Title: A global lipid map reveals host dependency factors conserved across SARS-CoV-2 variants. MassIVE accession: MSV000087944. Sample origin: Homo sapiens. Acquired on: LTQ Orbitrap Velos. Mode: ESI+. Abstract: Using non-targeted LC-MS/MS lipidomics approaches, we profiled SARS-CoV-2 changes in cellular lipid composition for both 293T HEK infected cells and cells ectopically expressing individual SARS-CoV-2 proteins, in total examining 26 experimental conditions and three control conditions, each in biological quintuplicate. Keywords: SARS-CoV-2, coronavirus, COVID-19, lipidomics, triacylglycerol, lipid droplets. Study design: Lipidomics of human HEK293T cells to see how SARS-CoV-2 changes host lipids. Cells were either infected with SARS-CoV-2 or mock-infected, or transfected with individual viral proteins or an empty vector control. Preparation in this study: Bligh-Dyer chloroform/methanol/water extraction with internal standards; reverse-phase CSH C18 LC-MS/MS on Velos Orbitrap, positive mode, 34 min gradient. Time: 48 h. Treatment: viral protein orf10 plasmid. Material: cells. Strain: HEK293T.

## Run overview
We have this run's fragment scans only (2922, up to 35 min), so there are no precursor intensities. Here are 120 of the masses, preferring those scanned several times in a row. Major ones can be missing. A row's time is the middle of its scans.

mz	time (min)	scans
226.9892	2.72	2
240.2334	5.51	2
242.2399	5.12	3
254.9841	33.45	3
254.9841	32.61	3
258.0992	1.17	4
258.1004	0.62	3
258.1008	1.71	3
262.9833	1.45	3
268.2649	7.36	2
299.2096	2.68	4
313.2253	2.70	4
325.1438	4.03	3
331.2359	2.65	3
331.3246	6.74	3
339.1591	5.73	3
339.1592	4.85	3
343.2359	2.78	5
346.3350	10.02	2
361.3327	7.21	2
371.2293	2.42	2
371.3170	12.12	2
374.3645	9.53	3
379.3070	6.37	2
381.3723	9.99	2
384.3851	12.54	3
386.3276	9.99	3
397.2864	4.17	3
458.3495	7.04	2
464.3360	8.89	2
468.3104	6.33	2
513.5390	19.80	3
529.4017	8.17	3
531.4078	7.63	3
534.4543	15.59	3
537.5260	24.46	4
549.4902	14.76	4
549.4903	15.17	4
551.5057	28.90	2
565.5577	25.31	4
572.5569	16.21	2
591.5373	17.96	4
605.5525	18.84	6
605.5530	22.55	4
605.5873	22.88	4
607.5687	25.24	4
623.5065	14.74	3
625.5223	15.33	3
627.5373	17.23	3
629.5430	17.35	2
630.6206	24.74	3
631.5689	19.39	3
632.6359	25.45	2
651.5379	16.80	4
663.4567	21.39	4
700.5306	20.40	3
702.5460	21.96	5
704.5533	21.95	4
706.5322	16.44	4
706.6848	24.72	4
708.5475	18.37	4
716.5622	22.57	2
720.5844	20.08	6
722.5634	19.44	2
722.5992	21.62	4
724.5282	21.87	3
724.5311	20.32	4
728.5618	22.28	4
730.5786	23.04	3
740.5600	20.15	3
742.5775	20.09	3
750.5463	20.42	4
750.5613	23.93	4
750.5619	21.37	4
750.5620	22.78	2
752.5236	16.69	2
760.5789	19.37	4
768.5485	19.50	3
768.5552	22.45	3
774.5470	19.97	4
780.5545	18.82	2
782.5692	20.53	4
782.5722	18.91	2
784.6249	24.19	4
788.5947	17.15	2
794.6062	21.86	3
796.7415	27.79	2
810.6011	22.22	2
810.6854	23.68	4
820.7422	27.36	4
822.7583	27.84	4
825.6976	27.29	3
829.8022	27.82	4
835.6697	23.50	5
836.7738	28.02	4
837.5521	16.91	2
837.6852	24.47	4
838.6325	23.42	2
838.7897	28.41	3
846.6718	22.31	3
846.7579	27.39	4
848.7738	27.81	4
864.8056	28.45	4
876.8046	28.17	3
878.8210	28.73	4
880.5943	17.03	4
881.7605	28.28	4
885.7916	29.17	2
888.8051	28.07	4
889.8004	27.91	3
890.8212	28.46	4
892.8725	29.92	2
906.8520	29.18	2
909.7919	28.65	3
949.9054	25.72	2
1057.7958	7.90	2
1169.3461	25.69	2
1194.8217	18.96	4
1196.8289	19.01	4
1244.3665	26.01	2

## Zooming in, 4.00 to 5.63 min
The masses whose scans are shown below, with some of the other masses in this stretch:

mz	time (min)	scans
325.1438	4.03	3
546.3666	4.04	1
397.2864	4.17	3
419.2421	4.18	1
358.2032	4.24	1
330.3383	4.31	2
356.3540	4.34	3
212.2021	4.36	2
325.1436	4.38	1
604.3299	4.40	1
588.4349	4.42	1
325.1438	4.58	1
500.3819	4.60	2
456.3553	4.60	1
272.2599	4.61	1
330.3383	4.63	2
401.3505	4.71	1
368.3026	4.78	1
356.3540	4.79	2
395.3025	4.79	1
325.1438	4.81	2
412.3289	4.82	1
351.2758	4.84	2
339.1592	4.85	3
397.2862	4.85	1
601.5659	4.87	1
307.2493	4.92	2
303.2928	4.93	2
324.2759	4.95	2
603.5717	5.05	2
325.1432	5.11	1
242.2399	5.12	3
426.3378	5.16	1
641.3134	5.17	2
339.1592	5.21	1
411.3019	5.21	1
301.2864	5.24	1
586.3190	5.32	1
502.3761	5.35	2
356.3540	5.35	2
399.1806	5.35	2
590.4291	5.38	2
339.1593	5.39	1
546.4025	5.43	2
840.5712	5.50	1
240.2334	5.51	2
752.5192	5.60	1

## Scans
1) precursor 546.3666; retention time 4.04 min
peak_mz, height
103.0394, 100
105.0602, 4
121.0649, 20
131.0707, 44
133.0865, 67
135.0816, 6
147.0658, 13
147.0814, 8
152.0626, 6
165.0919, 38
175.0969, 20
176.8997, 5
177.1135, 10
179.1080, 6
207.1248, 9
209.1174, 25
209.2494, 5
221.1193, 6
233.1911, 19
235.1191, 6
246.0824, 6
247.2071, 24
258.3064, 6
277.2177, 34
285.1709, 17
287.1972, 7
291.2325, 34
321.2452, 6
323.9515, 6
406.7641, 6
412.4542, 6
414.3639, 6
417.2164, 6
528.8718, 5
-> Ion C28H52NO9+, likely [M+NH4]+ of C28H48O9; structure open. Confidence 0.93. Class: Benzene and substituted derivatives.
Fragment ions: m/z 103.0394 C4H7O3+; m/z 121.0649 C8H9O+; m/z 131.0707 C6H11O3+; m/z 133.0865 C6H13O3+; m/z 135.0816 C9H11O+; m/z 147.0658 C6H11O4+; m/z 147.0814 C10H11O+; m/z 165.0919 C10H13O2+; m/z 175.0969 C8H15O4+; m/z 177.1135 C8H17O4+; m/z 179.1080 C11H15O2+; m/z 209.1174 C12H17O3+; m/z 233.1911 C16H25O+; m/z 235.1191 C10H19O6+; m/z 246.0824 C6H16NO9+; m/z 247.2071 C17H27O+; m/z 277.2177 C18H29O2+; m/z 285.1709 C15H25O5+; m/z 291.2325 C19H31O2+
Chance of each structure for C28H48O9 [M+NH4]+: CC(C)(C)CC(C)(C)c1ccc(OCCOCCOCCOCCOCCOCCOCC(=O)O)cc1 (in silico): 0.17; CCCCCCCCc1ccc(OCCOCCOCCOCCOCCOCCOCC(=O)O)cc1: 0.06; other: 0.77

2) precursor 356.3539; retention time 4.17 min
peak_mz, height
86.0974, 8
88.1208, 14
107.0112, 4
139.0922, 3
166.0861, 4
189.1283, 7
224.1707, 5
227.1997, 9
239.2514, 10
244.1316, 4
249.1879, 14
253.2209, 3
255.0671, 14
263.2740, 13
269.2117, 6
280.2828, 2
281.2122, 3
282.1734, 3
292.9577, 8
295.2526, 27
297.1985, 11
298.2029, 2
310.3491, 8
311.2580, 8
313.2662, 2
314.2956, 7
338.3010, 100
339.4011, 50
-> Tentative composition C22H46NO2+. Much of the strong signal is not assigned to this ion.

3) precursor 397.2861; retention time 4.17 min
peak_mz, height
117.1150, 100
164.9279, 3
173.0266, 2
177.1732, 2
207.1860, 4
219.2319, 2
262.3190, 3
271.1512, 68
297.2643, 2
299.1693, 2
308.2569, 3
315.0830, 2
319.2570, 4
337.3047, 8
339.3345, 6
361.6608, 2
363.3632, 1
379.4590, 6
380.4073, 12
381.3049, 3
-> Tentative composition C25H37N2O2+. This scan alone may not settle the call. Confidence 0.68.

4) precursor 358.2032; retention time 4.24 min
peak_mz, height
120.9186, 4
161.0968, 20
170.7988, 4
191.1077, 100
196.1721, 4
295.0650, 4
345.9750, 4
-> The ion is C21H28NO4+. Confidence 0.99.
Fragment ions: m/z 161.0968 C11H13O+ (loss of C10H15NO3); m/z 191.1077 C12H15O2+ (loss of C9H13NO2)

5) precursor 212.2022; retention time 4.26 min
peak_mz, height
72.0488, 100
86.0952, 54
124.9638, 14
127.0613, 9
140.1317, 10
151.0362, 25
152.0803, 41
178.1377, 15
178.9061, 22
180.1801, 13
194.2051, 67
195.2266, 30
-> Tentative composition C13H26NO+. This scan alone may not settle the call. Much of the strong signal is not assigned to this ion.

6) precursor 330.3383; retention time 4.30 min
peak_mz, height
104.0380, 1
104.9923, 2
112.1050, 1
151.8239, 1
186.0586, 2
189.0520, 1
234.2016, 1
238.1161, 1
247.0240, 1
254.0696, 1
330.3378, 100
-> Tentative composition C20H44NO2+.

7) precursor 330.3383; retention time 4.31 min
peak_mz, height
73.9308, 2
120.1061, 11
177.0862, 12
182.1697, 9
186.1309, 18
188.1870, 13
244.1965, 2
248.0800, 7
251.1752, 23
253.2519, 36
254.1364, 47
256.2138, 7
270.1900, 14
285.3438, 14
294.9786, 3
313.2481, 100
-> Tentative composition C20H44NO2+. Much of the strong signal is not assigned to this ion.

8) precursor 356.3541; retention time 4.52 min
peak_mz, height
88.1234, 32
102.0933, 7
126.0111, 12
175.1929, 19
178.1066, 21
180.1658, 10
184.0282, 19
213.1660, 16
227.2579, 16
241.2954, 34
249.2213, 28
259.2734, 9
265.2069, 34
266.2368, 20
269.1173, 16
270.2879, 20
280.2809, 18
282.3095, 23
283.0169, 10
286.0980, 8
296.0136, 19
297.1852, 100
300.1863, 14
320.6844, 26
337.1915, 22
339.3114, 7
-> Tentative composition C22H46NO2+. Much of the strong signal is not assigned to this ion.

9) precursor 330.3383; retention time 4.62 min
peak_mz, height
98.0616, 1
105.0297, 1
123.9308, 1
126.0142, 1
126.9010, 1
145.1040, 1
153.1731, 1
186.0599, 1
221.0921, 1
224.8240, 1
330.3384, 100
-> Tentative composition C20H44NO2+.

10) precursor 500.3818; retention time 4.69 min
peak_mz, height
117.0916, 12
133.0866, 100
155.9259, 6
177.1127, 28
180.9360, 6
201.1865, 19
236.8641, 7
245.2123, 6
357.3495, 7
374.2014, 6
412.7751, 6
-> Ion C24H54NO9+, likely [M+NH4]+ of C24H50O9; structure open. Confidence 0.96. Class: Organooxygen compounds.
Fragment ions: m/z 117.0916 C6H13O2+; m/z 133.0866 C6H13O3+; m/z 177.1127 C8H17O4+; m/z 201.1865 C12H25O2+; m/z 245.2123 C14H29O3+
Chance of each structure for C24H50O9 [M+NH4]+: CCCCCCCCOCCOCCOCCOCCOCCOCCOCCOCCO: 0.47; CCCCC(CC)COCCOCCOCCOCCOCCOCCOCCOCCO: 0.09; other: 0.44

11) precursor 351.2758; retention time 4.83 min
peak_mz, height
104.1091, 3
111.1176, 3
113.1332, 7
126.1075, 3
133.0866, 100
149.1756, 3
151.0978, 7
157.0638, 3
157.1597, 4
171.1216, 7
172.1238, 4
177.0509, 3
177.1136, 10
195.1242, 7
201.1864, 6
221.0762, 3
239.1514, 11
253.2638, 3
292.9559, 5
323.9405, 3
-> Tentatively 3,6,9,12,15-Pentaoxatricosan-1-ol, CCCCCCCCOCCOCCOCCOCCOCCO (C18H38O6, [M+H]+). Confidence 0.69. Class: Organooxygen compounds.
Fragment ions: m/z 113.1332 C8H17+; m/z 133.0866 C6H13O3+; m/z 151.0978 C6H15O4+; m/z 157.1597 C10H21O+ (loss of C8H18O5); m/z 177.1136 C8H17O4+ (loss of C10H22O2); m/z 195.1242 C8H19O5+ (loss of C10H20O); m/z 201.1864 C12H25O2+ (loss of C6H14O4)
Chance of each structure for C18H38O6 [M+H]+: 3,6,9,12,15-Pentaoxatricosan-1-ol, CCCCCCCCOCCOCCOCCOCCOCCO: 0.69; other: 0.31

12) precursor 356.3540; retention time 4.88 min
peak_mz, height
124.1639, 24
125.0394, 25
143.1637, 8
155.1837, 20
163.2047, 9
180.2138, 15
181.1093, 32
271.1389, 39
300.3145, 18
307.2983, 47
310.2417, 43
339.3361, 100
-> Tentative composition C22H46NO2+. Much of the strong signal is not assigned to this ion.

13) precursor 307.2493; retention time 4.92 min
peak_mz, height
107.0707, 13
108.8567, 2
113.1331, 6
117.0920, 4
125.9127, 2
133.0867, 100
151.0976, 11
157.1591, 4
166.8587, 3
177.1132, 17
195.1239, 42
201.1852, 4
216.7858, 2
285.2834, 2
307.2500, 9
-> The ion is C16H35O5+. Confidence 1.00. Class: Organooxygen compounds.
Fragment ions: m/z 107.0707 C4H11O3+; m/z 113.1331 C8H17+ (loss of C8H18O5); m/z 133.0867 C6H13O3+ (loss of C10H22O2); m/z 151.0976 C6H15O4+ (loss of C10H20O); m/z 177.1132 C8H17O4+ (loss of C8H18O); m/z 195.1239 C8H19O5+ (loss of C8H16); m/z 307.2500 C16H35O5+ precursor

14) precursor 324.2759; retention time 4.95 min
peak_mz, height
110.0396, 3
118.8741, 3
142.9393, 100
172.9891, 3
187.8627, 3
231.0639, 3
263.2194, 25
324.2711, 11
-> Tentative composition C16H38NO5+. Another ion of the same compound would help confirm this. Much of the strong signal is not assigned to this ion.

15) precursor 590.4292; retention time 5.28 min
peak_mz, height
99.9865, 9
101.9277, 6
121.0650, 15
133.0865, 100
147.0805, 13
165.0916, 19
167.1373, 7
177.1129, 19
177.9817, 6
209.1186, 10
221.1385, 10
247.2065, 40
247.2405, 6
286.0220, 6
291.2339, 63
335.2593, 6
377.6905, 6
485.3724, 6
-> [M+NH4]+ of C31H56O9; a weak lead is CCCCCCCCCc1ccc(OCCOCCOCCOCCOCCOCCOCCOCCO)cc1 or something close to it. Confidence 0.52.
Fragment ions: m/z 121.0650 C8H9O+; m/z 147.0805 C10H11O+; m/z 165.0916 C10H13O2+; m/z 209.1186 C12H17O3+; m/z 247.2065 C17H27O+; m/z 291.2339 C19H31O2+
Chance of each structure for C31H56O9 [M+NH4]+: CCCCCCCCCc1ccc(OCCOCCOCCOCCOCCOCCOCCOCCO)cc1: 0.29; CCC(C)CCC(CC)c1ccc(OCCOCCOCCOCCOCCOCCOCCOCCO)cc1: 0.04; CCCCCCC(C)(C)c1ccc(OCCOCCOCCOCCOCCOCCOCCOCCO)cc1: 0.04; CCCCC(CCCC)c1ccc(OCCOCCOCCOCCOCCOCCOCCOCCO)cc1: 0.03; other: 0.60

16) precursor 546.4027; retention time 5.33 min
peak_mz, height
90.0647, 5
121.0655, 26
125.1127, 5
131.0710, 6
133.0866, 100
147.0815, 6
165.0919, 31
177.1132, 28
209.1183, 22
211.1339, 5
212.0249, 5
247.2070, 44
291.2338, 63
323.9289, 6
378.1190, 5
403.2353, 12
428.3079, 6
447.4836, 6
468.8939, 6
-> [M+NH4]+ of C29H52O8; a weak lead is CCCCCCCCCc1ccc(OCCOCCOCCOCCOCCOCCOCCO)cc1 or something close to it. Confidence 0.51.
Fragment ions: m/z 121.0655 C8H9O+; m/z 131.0710 C6H11O3+; m/z 147.0815 C10H11O+; m/z 165.0919 C10H13O2+; m/z 209.1183 C12H17O3+; m/z 211.1339 C12H19O3+; m/z 247.2070 C17H27O+; m/z 291.2338 C19H31O2+; m/z 403.2353 C20H35O8+ (loss of C9H21N)
Chance of each structure for C29H52O8 [M+NH4]+: CCCCCCCCCc1ccc(OCCOCCOCCOCCOCCOCCOCCO)cc1: 0.21; CCCCCCC(C)(C)c1ccc(OCCOCCOCCOCCOCCOCCOCCO)cc1: 0.17; other: 0.62

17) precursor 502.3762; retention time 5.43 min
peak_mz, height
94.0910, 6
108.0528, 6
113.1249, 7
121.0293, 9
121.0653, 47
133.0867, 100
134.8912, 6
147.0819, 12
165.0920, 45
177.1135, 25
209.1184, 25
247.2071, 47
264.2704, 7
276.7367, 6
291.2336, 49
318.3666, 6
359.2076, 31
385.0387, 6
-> [M+NH4]+ of C27H48O7; a weak lead is CCCCCCCCCc1ccc(OCCOCCOCCOCCOCCOCCO)cc1 or something close to it. Confidence 0.51. Class: Benzene and substituted derivatives.
Fragment ions: m/z 121.0293 C7H5O2+; m/z 121.0653 C8H9O+; m/z 147.0819 C10H11O+; m/z 165.0920 C10H13O2+; m/z 209.1184 C12H17O3+; m/z 247.2071 C17H27O+; m/z 264.2704 C18H34N+; m/z 359.2076 C18H31O7+ (loss of C9H21N)
Chance of each structure for C27H48O7 [M+NH4]+: CCCCCCCCCc1ccc(OCCOCCOCCOCCOCCOCCO)cc1: 0.37; CCCCCCC(C)(C)c1ccc(OCCOCCOCCOCCOCCOCCO)cc1: 0.29; CCC(C)CCC(CC)c1ccc(OCCOCCOCCOCCOCCOCCO)cc1: 0.04; other: 0.30

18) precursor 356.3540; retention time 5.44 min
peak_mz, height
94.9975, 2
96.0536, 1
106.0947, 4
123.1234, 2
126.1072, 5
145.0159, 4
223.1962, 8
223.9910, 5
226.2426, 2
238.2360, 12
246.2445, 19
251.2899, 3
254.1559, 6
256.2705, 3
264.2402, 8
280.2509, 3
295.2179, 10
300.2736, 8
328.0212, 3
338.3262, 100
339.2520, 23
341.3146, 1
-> Tentative composition C22H46NO2+. Much of the strong signal is not assigned to this ion.

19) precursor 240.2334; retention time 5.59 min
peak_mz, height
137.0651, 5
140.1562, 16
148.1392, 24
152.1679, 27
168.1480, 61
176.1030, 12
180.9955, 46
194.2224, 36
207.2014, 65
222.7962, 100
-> Tentative composition C15H30NO+. This scan alone may not settle the call. Much of the strong signal is not assigned to this ion.

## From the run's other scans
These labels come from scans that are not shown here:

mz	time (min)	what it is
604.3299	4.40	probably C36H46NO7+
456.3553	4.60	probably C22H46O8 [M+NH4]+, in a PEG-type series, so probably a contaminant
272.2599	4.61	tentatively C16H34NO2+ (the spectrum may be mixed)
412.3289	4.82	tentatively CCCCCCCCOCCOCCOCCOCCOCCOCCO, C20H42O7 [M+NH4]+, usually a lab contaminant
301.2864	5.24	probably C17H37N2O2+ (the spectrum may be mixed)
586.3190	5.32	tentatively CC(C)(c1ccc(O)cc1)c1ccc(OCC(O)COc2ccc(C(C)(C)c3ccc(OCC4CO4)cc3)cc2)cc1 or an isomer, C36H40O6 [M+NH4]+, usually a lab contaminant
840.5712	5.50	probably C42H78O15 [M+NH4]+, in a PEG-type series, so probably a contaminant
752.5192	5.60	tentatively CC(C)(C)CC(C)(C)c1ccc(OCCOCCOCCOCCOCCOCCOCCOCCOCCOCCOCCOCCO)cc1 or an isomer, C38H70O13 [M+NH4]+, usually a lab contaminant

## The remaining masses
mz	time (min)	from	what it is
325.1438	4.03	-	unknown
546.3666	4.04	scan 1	probably C28H48O9 [M+NH4]+
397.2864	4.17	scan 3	tentatively C25H37N2O2+
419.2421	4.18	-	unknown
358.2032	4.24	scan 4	C21H28NO4+
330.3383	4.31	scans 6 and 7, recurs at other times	tentatively C20H44NO2+ (perhaps background, or a peak's tail)
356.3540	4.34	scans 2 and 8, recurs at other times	tentatively C22H46NO2+ (the spectrum may be mixed) (perhaps background, or a peak's tail)
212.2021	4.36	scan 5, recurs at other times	tentatively C13H26NO+ (the spectrum may be mixed) (perhaps background, or a peak's tail)
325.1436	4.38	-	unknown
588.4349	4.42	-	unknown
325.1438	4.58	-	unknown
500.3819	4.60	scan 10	probably C24H50O9 [M+NH4]+, in a PEG-type series, so probably a contaminant
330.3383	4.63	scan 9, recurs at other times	tentatively C20H44NO2+ (perhaps background, or a peak's tail)
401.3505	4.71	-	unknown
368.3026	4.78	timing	probably [M+NH4]+ of the molecule that gives 351.2758 (tentatively 3,6,9,12,15-Pentaoxatricosan-1-ol), usually a lab contaminant
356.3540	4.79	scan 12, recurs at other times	tentatively C22H46NO2+ (the spectrum may be mixed) (perhaps background, or a peak's tail)
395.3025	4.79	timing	probably [M+H]+ of the molecule that gives 412.3289 (tentatively CCCCCCCCOCCOCCOCCOCCOCCOCCO), usually a lab contaminant
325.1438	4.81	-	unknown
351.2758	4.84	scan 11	tentatively 3,6,9,12,15-Pentaoxatricosan-1-ol, C18H38O6 [M+H]+, usually a lab contaminant
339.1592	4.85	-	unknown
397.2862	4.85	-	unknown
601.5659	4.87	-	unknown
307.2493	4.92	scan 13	C16H35O5+
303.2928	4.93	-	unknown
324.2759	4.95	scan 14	tentatively C16H38NO5+ (the spectrum may be mixed), in a PEG-type series, so probably a contaminant
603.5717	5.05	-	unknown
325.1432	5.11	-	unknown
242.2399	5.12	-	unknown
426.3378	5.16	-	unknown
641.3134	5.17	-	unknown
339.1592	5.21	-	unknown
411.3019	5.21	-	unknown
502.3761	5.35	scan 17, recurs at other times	tentatively CCCCCCCCCc1ccc(OCCOCCOCCOCCOCCOCCO)cc1 or an isomer, C27H48O7 [M+NH4]+, usually a lab contaminant (perhaps background, or a peak's tail)
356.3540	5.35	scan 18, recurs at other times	tentatively C22H46NO2+ (the spectrum may be mixed) (perhaps background, or a peak's tail)
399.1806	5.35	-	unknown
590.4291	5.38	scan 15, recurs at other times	tentatively CCCCCCCCCc1ccc(OCCOCCOCCOCCOCCOCCOCCOCCO)cc1 or an isomer, C31H56O9 [M+NH4]+, usually a lab contaminant (perhaps background, or a peak's tail)
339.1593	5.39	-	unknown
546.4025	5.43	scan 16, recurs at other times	tentatively CCCCCCCCCc1ccc(OCCOCCOCCOCCOCCOCCOCCO)cc1 or an isomer, C29H52O8 [M+NH4]+, usually a lab contaminant (perhaps background, or a peak's tail)
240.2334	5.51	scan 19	tentatively C15H30NO+ (the spectrum may be mixed)

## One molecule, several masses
- At 4.82 min, 2 masses probably come from one molecule, tentatively CCCCCCCCOCCOCCOCCOCCOCCOCCO (C20H42O7), usually a lab contaminant: 412.3289 [M+NH4]+ and 395.3025 [M+H]+.
- At 4.84 min, 2 masses probably come from one molecule, tentatively 3,6,9,12,15-Pentaoxatricosan-1-ol (C18H38O6), usually a lab contaminant: 351.2758 [M+H]+ and 368.3026 [M+NH4]+.